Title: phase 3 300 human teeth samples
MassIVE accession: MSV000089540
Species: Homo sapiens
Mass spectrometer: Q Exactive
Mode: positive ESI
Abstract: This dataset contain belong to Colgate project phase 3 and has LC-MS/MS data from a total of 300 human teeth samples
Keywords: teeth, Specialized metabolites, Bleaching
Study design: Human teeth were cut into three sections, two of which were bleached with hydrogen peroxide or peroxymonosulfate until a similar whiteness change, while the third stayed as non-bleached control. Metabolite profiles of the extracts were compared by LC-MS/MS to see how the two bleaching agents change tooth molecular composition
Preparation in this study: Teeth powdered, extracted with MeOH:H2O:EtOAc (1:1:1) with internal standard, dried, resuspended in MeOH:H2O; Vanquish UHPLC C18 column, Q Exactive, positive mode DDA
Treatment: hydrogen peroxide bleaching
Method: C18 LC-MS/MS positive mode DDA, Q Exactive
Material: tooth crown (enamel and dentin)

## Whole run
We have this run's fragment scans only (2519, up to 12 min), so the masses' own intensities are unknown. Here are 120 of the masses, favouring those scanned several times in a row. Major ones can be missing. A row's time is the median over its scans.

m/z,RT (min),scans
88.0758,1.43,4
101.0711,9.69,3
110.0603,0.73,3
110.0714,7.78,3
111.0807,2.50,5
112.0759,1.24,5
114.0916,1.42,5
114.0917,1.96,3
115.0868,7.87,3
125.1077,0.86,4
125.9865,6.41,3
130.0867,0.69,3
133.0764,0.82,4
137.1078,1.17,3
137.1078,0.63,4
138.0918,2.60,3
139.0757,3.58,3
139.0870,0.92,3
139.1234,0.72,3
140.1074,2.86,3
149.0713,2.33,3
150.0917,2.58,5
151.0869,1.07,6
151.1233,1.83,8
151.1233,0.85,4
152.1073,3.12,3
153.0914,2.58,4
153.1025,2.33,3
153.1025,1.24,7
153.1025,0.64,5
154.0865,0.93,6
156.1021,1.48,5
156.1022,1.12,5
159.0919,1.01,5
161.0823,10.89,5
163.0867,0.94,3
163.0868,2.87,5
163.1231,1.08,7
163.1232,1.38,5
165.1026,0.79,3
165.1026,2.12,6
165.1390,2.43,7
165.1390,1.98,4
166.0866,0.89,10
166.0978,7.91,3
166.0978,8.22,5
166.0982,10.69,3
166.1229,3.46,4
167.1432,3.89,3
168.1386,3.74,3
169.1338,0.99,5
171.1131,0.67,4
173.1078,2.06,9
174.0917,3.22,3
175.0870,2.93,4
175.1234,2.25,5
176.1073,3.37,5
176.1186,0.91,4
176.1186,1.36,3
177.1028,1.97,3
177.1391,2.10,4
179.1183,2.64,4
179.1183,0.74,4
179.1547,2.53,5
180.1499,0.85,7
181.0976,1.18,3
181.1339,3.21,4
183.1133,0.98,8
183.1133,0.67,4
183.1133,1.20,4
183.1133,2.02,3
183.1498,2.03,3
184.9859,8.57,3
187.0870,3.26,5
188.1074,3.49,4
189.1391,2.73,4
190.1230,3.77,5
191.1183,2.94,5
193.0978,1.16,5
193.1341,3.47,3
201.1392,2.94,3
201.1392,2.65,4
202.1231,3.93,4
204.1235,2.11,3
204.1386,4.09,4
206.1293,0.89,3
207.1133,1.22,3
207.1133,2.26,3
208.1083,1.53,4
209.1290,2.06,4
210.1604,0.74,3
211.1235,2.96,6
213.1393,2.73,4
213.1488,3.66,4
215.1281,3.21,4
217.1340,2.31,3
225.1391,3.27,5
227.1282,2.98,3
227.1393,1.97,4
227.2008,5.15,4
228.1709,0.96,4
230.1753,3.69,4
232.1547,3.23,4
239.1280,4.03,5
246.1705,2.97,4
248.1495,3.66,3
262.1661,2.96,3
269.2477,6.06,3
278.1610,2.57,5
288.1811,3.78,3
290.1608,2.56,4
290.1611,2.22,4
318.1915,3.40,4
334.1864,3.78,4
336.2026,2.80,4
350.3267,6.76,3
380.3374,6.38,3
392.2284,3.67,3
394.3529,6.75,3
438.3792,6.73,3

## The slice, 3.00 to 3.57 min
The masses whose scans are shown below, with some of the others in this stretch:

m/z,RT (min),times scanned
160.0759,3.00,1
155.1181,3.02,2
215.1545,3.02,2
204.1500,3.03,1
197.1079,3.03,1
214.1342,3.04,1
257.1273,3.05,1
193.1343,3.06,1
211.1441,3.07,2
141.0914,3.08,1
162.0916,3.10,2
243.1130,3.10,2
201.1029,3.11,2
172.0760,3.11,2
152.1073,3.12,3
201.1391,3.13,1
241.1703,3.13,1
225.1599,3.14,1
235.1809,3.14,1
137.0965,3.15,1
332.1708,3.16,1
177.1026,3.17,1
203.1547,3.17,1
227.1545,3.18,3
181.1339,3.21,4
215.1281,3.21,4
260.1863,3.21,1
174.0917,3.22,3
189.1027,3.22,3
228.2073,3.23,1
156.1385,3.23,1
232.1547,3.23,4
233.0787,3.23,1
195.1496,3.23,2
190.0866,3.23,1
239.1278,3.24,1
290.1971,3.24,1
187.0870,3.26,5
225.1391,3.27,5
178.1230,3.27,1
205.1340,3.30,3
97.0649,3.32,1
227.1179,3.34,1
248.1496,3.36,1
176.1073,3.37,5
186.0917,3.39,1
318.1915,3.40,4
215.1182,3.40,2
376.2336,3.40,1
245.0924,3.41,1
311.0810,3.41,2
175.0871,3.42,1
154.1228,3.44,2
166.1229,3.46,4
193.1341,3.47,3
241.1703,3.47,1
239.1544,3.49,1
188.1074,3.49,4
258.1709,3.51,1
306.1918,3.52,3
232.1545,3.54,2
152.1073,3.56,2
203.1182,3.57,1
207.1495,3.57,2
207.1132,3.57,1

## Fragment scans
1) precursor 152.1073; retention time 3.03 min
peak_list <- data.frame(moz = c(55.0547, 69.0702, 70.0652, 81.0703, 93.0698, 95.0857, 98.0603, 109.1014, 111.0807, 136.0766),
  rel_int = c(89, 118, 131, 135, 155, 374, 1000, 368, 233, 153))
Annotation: The ion is C9H14NO+. Confidence 0.97.
Peak formulas, by exact mass:
  55.0547 C4H7+
  69.0702 C5H9+
  70.0652 C4H8N+
  81.0703 C6H9+
  93.0698 C7H9+
  95.0857 C7H11+
  98.0603 C5H8NO+
  109.1014 C8H13+
  111.0807 C7H11O+
  136.0766 C8H10NO+

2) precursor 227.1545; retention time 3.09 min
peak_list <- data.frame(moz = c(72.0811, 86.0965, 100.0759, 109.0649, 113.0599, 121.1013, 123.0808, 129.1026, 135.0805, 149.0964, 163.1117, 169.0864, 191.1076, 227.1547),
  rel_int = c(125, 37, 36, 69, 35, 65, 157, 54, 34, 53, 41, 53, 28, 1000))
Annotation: Ion C15H19N2+, likely [M+H]+ of C15H18N2; structure open.

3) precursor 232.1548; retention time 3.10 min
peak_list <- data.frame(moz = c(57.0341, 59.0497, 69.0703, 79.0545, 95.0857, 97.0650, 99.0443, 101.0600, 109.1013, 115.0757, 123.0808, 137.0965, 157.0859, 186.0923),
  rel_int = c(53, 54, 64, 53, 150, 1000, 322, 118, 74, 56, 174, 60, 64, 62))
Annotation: Ion C11H22NO4+, likely [M+NH4]+ of C11H18O4; structure open. Confidence 0.95.
Peak formulas, by exact mass:
  57.0341 C3H5O+
  59.0497 C3H7O+
  69.0703 C5H9+
  79.0545 C6H7+
  95.0857 C7H11+
  97.0650 C6H9O+
  99.0443 C5H7O2+
  101.0600 C5H9O2+
  109.1013 C8H13+
  115.0757 C6H11O2+
  123.0808 C8H11O+
  137.0965 C9H13O+
  157.0859 C8H13O3+

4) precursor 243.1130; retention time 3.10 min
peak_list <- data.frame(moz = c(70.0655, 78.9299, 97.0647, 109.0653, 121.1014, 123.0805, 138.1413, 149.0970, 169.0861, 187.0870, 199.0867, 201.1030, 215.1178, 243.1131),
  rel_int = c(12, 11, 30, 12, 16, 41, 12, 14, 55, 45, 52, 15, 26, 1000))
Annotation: Best ion formula, uncertain: C14H15N2O2+. Confidence 0.77.
Peak formulas, by exact mass:
  70.0655 C4H8N+
  97.0647 C6H9O+
  109.0653 C7H9O+
  123.0805 C8H11O+
  149.0970 C10H13O+
  187.0870 C11H11N2O+
  199.0867 C12H11N2O+
  201.1030 C12H13N2O+
  215.1178 C13H15N2O+
  243.1131 precursor

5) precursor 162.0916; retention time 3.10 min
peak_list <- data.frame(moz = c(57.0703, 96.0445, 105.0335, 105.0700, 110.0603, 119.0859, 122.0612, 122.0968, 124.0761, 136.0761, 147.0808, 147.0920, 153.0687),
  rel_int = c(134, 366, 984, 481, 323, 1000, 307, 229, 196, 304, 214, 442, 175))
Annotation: The ion is C10H12NO+. Confidence 0.99.
Peak formulas, by exact mass:
  57.0703 C4H9+
  96.0445 C5H6NO+
  105.0335 C7H5O+
  105.0700 C8H9+
  110.0603 C6H8NO+
  119.0859 C9H11+
  122.0612 C7H8NO+
  124.0761 C7H10NO+
  136.0761 C8H10NO+

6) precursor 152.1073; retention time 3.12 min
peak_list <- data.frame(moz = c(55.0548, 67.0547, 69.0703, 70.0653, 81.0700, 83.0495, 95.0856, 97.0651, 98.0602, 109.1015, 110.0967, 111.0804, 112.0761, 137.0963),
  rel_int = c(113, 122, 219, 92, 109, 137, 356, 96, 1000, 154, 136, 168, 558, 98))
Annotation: The ion is C9H14NO+. Confidence 0.97.
Peak formulas, by exact mass:
  55.0548 C4H7+
  67.0547 C5H7+
  69.0703 C5H9+
  70.0653 C4H8N+
  81.0700 C6H9+
  83.0495 C5H7O+
  95.0856 C7H11+
  97.0651 C6H9O+
  98.0602 C5H8NO+
  109.1015 C8H13+
  110.0967 C7H12N+
  111.0804 C7H11O+
  112.0761 C6H10NO+

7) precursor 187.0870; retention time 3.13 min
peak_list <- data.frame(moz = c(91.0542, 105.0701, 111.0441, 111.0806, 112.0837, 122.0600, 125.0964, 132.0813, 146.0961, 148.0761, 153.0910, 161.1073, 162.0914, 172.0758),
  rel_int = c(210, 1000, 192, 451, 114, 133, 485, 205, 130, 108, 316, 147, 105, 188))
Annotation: Ion C11H11N2O+, likely [M+H]+ of C11H10N2O; structure open.

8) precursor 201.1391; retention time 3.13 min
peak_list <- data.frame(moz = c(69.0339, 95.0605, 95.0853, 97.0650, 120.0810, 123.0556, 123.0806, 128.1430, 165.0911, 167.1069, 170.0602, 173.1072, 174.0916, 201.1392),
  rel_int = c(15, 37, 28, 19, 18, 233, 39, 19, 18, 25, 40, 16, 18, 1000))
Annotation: Best ion formula, uncertain: C13H17N2+. This scan alone may not settle the call.

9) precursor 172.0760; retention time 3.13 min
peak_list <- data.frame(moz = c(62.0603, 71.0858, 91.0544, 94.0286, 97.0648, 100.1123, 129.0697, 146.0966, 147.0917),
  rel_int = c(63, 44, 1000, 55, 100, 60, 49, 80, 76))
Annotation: The ion is C11H10NO+. Confidence 0.99.
Peak formulas, by exact mass:
  91.0544 C7H7+
  94.0286 C5H4NO+
  129.0697 C10H9+

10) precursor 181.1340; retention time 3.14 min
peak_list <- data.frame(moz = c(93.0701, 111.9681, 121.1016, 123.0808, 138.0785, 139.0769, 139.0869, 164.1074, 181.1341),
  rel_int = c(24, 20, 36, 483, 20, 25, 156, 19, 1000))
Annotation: The ion is C10H17N2O+. Confidence 1.00.
Peak formulas, by exact mass:
  93.0701 C7H9+
  121.1016 C9H13+
  123.0808 C8H11O+
  139.0869 C7H11N2O+
  164.1074 C10H14NO+
  181.1341 precursor

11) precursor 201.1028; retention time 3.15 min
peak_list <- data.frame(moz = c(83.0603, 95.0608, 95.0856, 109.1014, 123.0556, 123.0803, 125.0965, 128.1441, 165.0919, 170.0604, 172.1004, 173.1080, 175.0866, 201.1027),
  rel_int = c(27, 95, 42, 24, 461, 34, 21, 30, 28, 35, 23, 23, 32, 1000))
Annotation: The ion is C12H13N2O+. Confidence 0.96.
Peak formulas, by exact mass:
  83.0603 C4H7N2+
  95.0608 C5H7N2+
  123.0556 C6H7N2O+
  123.0803 C8H11O+
  170.0604 C11H8NO+
  173.1080 C11H13N2+
  175.0866 C10H11N2O+
  201.1027 precursor

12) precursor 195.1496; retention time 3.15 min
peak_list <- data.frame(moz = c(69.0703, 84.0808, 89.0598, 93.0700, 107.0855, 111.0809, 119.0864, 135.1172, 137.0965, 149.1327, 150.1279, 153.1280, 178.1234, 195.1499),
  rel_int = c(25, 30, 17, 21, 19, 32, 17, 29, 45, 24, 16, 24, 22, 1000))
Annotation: Best ion formula, uncertain: C11H19N2O+. Confidence 0.89.
Peak formulas, by exact mass:
  69.0703 C5H9+
  84.0808 C5H10N+
  93.0700 C7H9+
  107.0855 C8H11+
  111.0809 C7H11O+
  119.0864 C9H11+
  135.1172 C10H15+
  137.0965 C9H13O+
  150.1279 C10H16N+
  153.1280 C10H17O+
  178.1234 C11H16NO+
  195.1499 precursor

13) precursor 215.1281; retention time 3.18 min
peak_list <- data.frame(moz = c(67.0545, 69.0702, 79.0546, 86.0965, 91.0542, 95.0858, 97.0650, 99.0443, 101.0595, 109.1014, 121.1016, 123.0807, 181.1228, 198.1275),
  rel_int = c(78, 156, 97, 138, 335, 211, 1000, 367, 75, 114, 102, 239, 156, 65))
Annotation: Elutes with scan 3, and the two masses fit one molecule, C11H18O4, as [M+NH4]+ there and [M+H]+ here. Going by this scan only: Mass differences fit C6H10O4 to 69.0702. Fragments with one fitting formula: 123.0807 C8H11O+, 121.1016 C9H13+, 109.1014 C8H13+, 99.0443 C5H7O2+, 97.0650 C6H9O+, 95.0858 C7H11+, 86.0965 C5H12N+, 79.0546 C6H7+, 69.0702 C5H9+, 67.0545 C5H7+.

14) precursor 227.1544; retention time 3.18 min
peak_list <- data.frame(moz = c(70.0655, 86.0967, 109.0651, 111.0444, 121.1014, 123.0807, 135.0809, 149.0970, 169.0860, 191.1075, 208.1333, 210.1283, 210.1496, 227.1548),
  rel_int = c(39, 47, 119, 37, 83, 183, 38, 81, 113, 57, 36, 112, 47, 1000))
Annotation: Ion C15H19N2+, likely [M+H]+ of C15H18N2; structure open.

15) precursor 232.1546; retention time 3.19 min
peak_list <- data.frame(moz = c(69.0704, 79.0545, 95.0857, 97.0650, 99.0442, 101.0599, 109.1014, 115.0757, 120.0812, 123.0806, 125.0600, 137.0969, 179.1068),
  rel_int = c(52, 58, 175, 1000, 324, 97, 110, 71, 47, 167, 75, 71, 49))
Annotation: Ion C11H22NO4+, likely [M+NH4]+ of C11H18O4; structure open. Confidence 0.95.
Peak formulas, by exact mass:
  69.0704 C5H9+
  79.0545 C6H7+
  95.0857 C7H11+
  97.0650 C6H9O+
  99.0442 C5H7O2+
  101.0599 C5H9O2+
  109.1014 C8H13+
  115.0757 C6H11O2+
  123.0806 C8H11O+
  125.0600 C7H9O2+
  137.0969 C9H13O+
  179.1068 C11H15O2+

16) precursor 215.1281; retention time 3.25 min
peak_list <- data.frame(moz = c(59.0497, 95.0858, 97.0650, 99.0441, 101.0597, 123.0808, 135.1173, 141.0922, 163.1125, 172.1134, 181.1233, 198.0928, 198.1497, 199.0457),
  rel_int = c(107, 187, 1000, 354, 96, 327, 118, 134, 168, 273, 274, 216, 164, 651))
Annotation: Elutes with scan 3, and together they fit one molecule, C11H18O4, as [M+NH4]+ there and [M+H]+ here. Without that clue: Fragments with one fitting formula: 163.1125 C11H15O+, 135.1173 C10H15+, 123.0808 C8H11O+, 101.0597 C5H9O2+, 99.0441 C5H7O2+, 97.0650 C6H9O+, 95.0858 C7H11+, 59.0497 C3H7O+.

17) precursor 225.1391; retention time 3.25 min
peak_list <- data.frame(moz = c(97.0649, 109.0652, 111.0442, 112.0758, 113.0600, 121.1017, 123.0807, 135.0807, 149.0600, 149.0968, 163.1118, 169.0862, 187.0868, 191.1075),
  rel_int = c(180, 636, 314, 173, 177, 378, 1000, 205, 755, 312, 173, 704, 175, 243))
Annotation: Fragments with one fitting formula: 121.1017 C9H13+.

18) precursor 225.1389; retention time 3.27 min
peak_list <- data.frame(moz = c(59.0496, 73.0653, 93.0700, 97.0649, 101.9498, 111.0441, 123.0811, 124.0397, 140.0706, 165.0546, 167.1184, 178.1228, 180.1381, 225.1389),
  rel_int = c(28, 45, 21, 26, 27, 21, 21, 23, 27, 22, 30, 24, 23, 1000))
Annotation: Fragments with one fitting formula: 93.0700 C7H9+, 73.0653 C4H9O+.

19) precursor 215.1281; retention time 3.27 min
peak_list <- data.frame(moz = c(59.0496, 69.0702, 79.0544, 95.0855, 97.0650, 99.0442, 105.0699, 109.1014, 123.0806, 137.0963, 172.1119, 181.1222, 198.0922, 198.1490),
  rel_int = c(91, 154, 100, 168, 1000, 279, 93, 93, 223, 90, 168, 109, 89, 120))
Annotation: Comes out with scan 3, and the two masses fit one molecule, C11H18O4, as [M+NH4]+ there and [M+H]+ here. Going by this scan only: Mass differences fit C6H10O4 to 69.0702. Tentative formulas, best first: C11H19O4+ 0.68. If C11H19O4+: fragment formulas: 137.0963 C9H13O+, 123.0806 C8H11O+, 109.1014 C8H13+, 105.0699 C8H9+, 99.0442 C5H7O2+, 97.0650 C6H9O+, 95.0855 C7H11+, 79.0544 C6H7+, 69.0702 C5H9+, 59.0496 C3H7O+.

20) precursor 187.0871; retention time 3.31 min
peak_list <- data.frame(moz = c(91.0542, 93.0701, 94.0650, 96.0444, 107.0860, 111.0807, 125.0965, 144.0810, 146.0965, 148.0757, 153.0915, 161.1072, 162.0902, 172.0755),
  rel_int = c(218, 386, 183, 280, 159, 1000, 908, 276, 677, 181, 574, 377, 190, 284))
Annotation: Best ion formula, uncertain: C11H11N2O+. This scan alone may not settle the call. Much of the strong signal is not assigned to this ion.

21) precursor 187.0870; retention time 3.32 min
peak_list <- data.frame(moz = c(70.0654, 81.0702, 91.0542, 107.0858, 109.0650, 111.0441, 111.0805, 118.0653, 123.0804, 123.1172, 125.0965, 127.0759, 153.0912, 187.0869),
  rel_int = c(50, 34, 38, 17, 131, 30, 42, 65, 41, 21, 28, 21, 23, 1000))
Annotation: The ion is C11H11N2O+. This scan alone may not settle the call.

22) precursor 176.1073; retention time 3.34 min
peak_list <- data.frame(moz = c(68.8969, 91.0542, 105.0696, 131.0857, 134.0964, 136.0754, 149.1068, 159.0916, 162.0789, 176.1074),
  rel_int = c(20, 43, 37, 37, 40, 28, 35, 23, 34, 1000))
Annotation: Ion C11H14NO+, likely [M+H]+ of C11H13NO; structure open. Confidence 0.80.
Peak formulas, by exact mass:
  91.0542 C7H7+
  105.0696 C8H9+
  131.0857 C10H11+
  134.0964 C9H12N+
  136.0754 C8H10NO+
  176.1074 precursor

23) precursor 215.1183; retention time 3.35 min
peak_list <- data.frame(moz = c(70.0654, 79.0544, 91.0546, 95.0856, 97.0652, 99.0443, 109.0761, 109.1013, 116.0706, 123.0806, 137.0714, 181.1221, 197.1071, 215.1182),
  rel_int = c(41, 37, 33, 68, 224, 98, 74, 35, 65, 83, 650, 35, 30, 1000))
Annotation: [M+H]+ of C13H14N2O; a weak lead is Butrepyrazinone, Cc1nc(Cc2ccccc2)c(=O)[nH]c1C or something close to it. Confidence 0.51.
Peak formulas, by exact mass:
  70.0654 C4H8N+
  79.0544 C6H7+
  91.0546 C7H7+
  95.0856 C7H11+
  97.0652 C6H9O+
  109.0761 C6H9N2+
  123.0806 C8H11O+
  137.0714 C7H9N2O+
  197.1071 C13H13N2+
  215.1182 precursor
Possible structures for C13H14N2O [M+H]+ (probability):
  Butrepyrazinone, Cc1nc(Cc2ccccc2)c(=O)[nH]c1C: 0.39
  5-benzyl-4,6-dimethyl-1H-pyrimidin-2-one, Cc1nc(=O)[nH]c(C)c1Cc1ccccc1: 0.04
  not listed: 0.57

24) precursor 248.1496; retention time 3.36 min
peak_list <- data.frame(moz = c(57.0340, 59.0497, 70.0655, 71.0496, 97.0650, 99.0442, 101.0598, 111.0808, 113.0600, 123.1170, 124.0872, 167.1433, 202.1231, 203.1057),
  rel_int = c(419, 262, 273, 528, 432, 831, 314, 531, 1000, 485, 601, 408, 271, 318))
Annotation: Best ion formula, uncertain: C11H22NO5+. Confidence 0.52.
Peak formulas, by exact mass:
  57.0340 C3H5O+
  59.0497 C3H7O+
  71.0496 C4H7O+
  97.0650 C6H9O+
  99.0442 C5H7O2+
  101.0598 C5H9O2+
  111.0808 C7H11O+
  113.0600 C6H9O2+
  123.1170 C9H15+

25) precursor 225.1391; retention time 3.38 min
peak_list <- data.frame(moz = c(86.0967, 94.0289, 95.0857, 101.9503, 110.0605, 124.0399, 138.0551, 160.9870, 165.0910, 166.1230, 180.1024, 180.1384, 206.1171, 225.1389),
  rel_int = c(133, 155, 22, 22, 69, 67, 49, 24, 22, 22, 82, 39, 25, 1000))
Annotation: Fragments with one fitting formula: 95.0857 C7H11+, 86.0967 C5H12N+.

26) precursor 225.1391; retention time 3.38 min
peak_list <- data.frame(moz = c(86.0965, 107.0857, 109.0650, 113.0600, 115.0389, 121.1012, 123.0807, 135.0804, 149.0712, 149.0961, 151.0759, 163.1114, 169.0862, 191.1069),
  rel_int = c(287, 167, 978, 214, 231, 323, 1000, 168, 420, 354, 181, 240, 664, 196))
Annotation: Fragments with one fitting formula: 121.1012 C9H13+, 107.0857 C8H11+, 86.0965 C5H12N+.

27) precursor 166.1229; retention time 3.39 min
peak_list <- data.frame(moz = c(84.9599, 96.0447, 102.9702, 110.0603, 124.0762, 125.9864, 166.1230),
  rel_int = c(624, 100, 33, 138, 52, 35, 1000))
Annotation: Best ion formula, uncertain: C10H16NO+.

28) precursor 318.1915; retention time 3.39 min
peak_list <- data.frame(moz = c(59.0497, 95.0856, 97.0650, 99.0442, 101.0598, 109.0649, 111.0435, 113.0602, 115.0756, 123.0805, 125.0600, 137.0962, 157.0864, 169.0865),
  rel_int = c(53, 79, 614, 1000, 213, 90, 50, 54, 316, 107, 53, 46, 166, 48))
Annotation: Ion C15H28NO6+, likely [M+NH4]+ of C15H24O6; structure open. Confidence 0.89.
Peak formulas, by exact mass:
  59.0497 C3H7O+
  95.0856 C7H11+
  97.0650 C6H9O+
  99.0442 C5H7O2+
  101.0598 C5H9O2+
  109.0649 C7H9O+
  111.0435 C6H7O2+
  113.0602 C6H9O2+
  115.0756 C6H11O2+
  123.0805 C8H11O+
  125.0600 C7H9O2+
  137.0962 C9H13O+
  157.0864 C8H13O3+
  169.0865 C9H13O3+
Possible structures for C15H24O6 [M+NH4]+ (probability):
  CC=COC1C(C2COC(C)(C)O2)OC2OC(C)(C)OC21: 0.11
  not listed: 0.89

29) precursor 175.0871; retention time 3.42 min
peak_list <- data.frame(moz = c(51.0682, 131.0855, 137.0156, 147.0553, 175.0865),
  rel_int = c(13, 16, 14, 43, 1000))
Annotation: Ion C10H11N2O+, likely [M+H]+ of C10H10N2O; structure open. Confidence 0.83.
Peak formulas, by exact mass:
  147.0553 C8H7N2O+
  175.0865 precursor
Possible structures for C10H10N2O [M+H]+ (probability):
  1-ethylquinazolin-4-one, CCn1cnc(=O)c2ccccc21: 0.06
  6-ethoxycinnoline, CCOc1ccc2nnccc2c1: 0.06
  3-ethoxy-1,5-naphthyridine, CCOc1cnc2cccnc2c1: 0.05
  not listed: 0.83

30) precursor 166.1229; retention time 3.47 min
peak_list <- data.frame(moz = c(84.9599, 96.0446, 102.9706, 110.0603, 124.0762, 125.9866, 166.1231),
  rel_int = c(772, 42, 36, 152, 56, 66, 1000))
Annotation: Best ion formula, uncertain: C10H16NO+.

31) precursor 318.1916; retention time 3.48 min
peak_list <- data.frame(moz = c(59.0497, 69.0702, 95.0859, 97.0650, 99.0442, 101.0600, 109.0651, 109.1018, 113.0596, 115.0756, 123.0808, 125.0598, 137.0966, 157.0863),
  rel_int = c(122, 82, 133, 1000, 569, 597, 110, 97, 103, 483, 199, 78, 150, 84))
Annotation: Ion C15H28NO6+, likely [M+NH4]+ of C15H24O6; structure open. Confidence 0.90.
Peak formulas, by exact mass:
  59.0497 C3H7O+
  69.0702 C5H9+
  95.0859 C7H11+
  97.0650 C6H9O+
  99.0442 C5H7O2+
  101.0600 C5H9O2+
  109.0651 C7H9O+
  109.1018 C8H13+
  113.0596 C6H9O2+
  115.0756 C6H11O2+
  123.0808 C8H11O+
  125.0598 C7H9O2+
  137.0966 C9H13O+
  157.0863 C8H13O3+
Possible structures for C15H24O6 [M+NH4]+ (probability):
  CC=COC1C(C2COC(C)(C)O2)OC2OC(C)(C)OC21: 0.12
  not listed: 0.88

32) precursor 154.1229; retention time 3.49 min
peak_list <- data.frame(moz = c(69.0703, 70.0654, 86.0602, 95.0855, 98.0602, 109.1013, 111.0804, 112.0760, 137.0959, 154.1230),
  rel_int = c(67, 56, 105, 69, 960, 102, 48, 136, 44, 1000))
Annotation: The ion is C9H16NO+. Confidence 1.00.
Peak formulas, by exact mass:
  69.0703 C5H9+
  70.0654 C4H8N+
  86.0602 C4H8NO+
  95.0855 C7H11+
  98.0602 C5H8NO+
  109.1013 C8H13+
  111.0804 C7H11O+
  112.0760 C6H10NO+
  137.0959 C9H13O+
  154.1230 precursor

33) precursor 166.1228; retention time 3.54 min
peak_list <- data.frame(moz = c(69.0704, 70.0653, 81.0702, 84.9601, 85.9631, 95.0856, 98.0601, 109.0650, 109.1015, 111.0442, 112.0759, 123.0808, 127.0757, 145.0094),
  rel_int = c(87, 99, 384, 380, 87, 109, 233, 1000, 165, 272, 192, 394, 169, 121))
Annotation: The ion is C10H16NO+. Confidence 0.99.
Peak formulas, by exact mass:
  69.0704 C5H9+
  70.0653 C4H8N+
  81.0702 C6H9+
  95.0856 C7H11+
  98.0601 C5H8NO+
  109.0650 C7H9O+
  109.1015 C8H13+
  112.0759 C6H10NO+
  123.0808 C8H11O+

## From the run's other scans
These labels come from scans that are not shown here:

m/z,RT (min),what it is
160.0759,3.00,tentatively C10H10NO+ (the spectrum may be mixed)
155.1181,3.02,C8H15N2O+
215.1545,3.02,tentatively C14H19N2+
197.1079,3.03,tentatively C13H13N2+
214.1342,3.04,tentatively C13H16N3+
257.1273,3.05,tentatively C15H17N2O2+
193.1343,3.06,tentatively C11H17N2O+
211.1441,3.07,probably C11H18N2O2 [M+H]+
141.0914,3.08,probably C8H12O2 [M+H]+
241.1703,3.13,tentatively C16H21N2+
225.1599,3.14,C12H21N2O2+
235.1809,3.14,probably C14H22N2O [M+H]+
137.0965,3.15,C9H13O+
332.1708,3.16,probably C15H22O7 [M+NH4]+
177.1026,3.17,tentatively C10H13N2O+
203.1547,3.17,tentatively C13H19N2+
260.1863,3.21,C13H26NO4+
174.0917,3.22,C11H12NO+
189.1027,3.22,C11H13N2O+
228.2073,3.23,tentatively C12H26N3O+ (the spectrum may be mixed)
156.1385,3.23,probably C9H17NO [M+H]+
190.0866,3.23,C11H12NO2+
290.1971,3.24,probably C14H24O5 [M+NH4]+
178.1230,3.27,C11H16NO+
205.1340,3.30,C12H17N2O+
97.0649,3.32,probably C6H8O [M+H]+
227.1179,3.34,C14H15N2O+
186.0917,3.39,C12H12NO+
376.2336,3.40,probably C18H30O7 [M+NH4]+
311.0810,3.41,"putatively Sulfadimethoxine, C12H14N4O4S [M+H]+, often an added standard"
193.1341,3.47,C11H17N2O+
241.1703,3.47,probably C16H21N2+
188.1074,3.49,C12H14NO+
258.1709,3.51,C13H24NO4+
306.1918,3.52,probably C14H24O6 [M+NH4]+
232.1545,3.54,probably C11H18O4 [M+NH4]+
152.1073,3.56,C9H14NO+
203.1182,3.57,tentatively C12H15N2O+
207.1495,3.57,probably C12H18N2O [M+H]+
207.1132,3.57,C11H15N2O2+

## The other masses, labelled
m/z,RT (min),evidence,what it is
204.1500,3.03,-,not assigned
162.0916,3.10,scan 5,C10H12NO+
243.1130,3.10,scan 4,tentatively C14H15N2O2+
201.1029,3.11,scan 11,C12H13N2O+
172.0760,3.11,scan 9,C11H10NO+
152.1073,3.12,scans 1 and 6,C9H14NO+
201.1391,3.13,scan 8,tentatively C13H17N2+
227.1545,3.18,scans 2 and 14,probably C15H18N2 [M+H]+
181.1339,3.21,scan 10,C10H17N2O+
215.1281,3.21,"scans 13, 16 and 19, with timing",probably [M+H]+ of the molecule that gives 232.1547 (C11H18O4)
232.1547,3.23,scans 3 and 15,probably C11H18O4 [M+NH4]+
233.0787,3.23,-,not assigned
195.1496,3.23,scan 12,tentatively C11H19N2O+
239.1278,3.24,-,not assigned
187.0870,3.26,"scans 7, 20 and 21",probably C11H10N2O [M+H]+
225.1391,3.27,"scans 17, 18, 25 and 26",not assigned
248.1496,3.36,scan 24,tentatively C11H22NO5+
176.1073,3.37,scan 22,probably C11H13NO [M+H]+
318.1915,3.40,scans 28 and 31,probably C15H24O6 [M+NH4]+
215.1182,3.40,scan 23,"tentatively Butrepyrazinone or an isomer, C13H14N2O [M+H]+"
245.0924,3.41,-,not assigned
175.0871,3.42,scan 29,probably C10H10N2O [M+H]+
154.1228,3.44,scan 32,C9H16NO+
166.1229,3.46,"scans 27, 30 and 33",tentatively C10H16NO+
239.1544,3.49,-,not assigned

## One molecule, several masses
- At 3.23 min, 2 masses probably come from one molecule, C11H18O4: 232.1547 [M+NH4]+ and 215.1281 [M+H]+.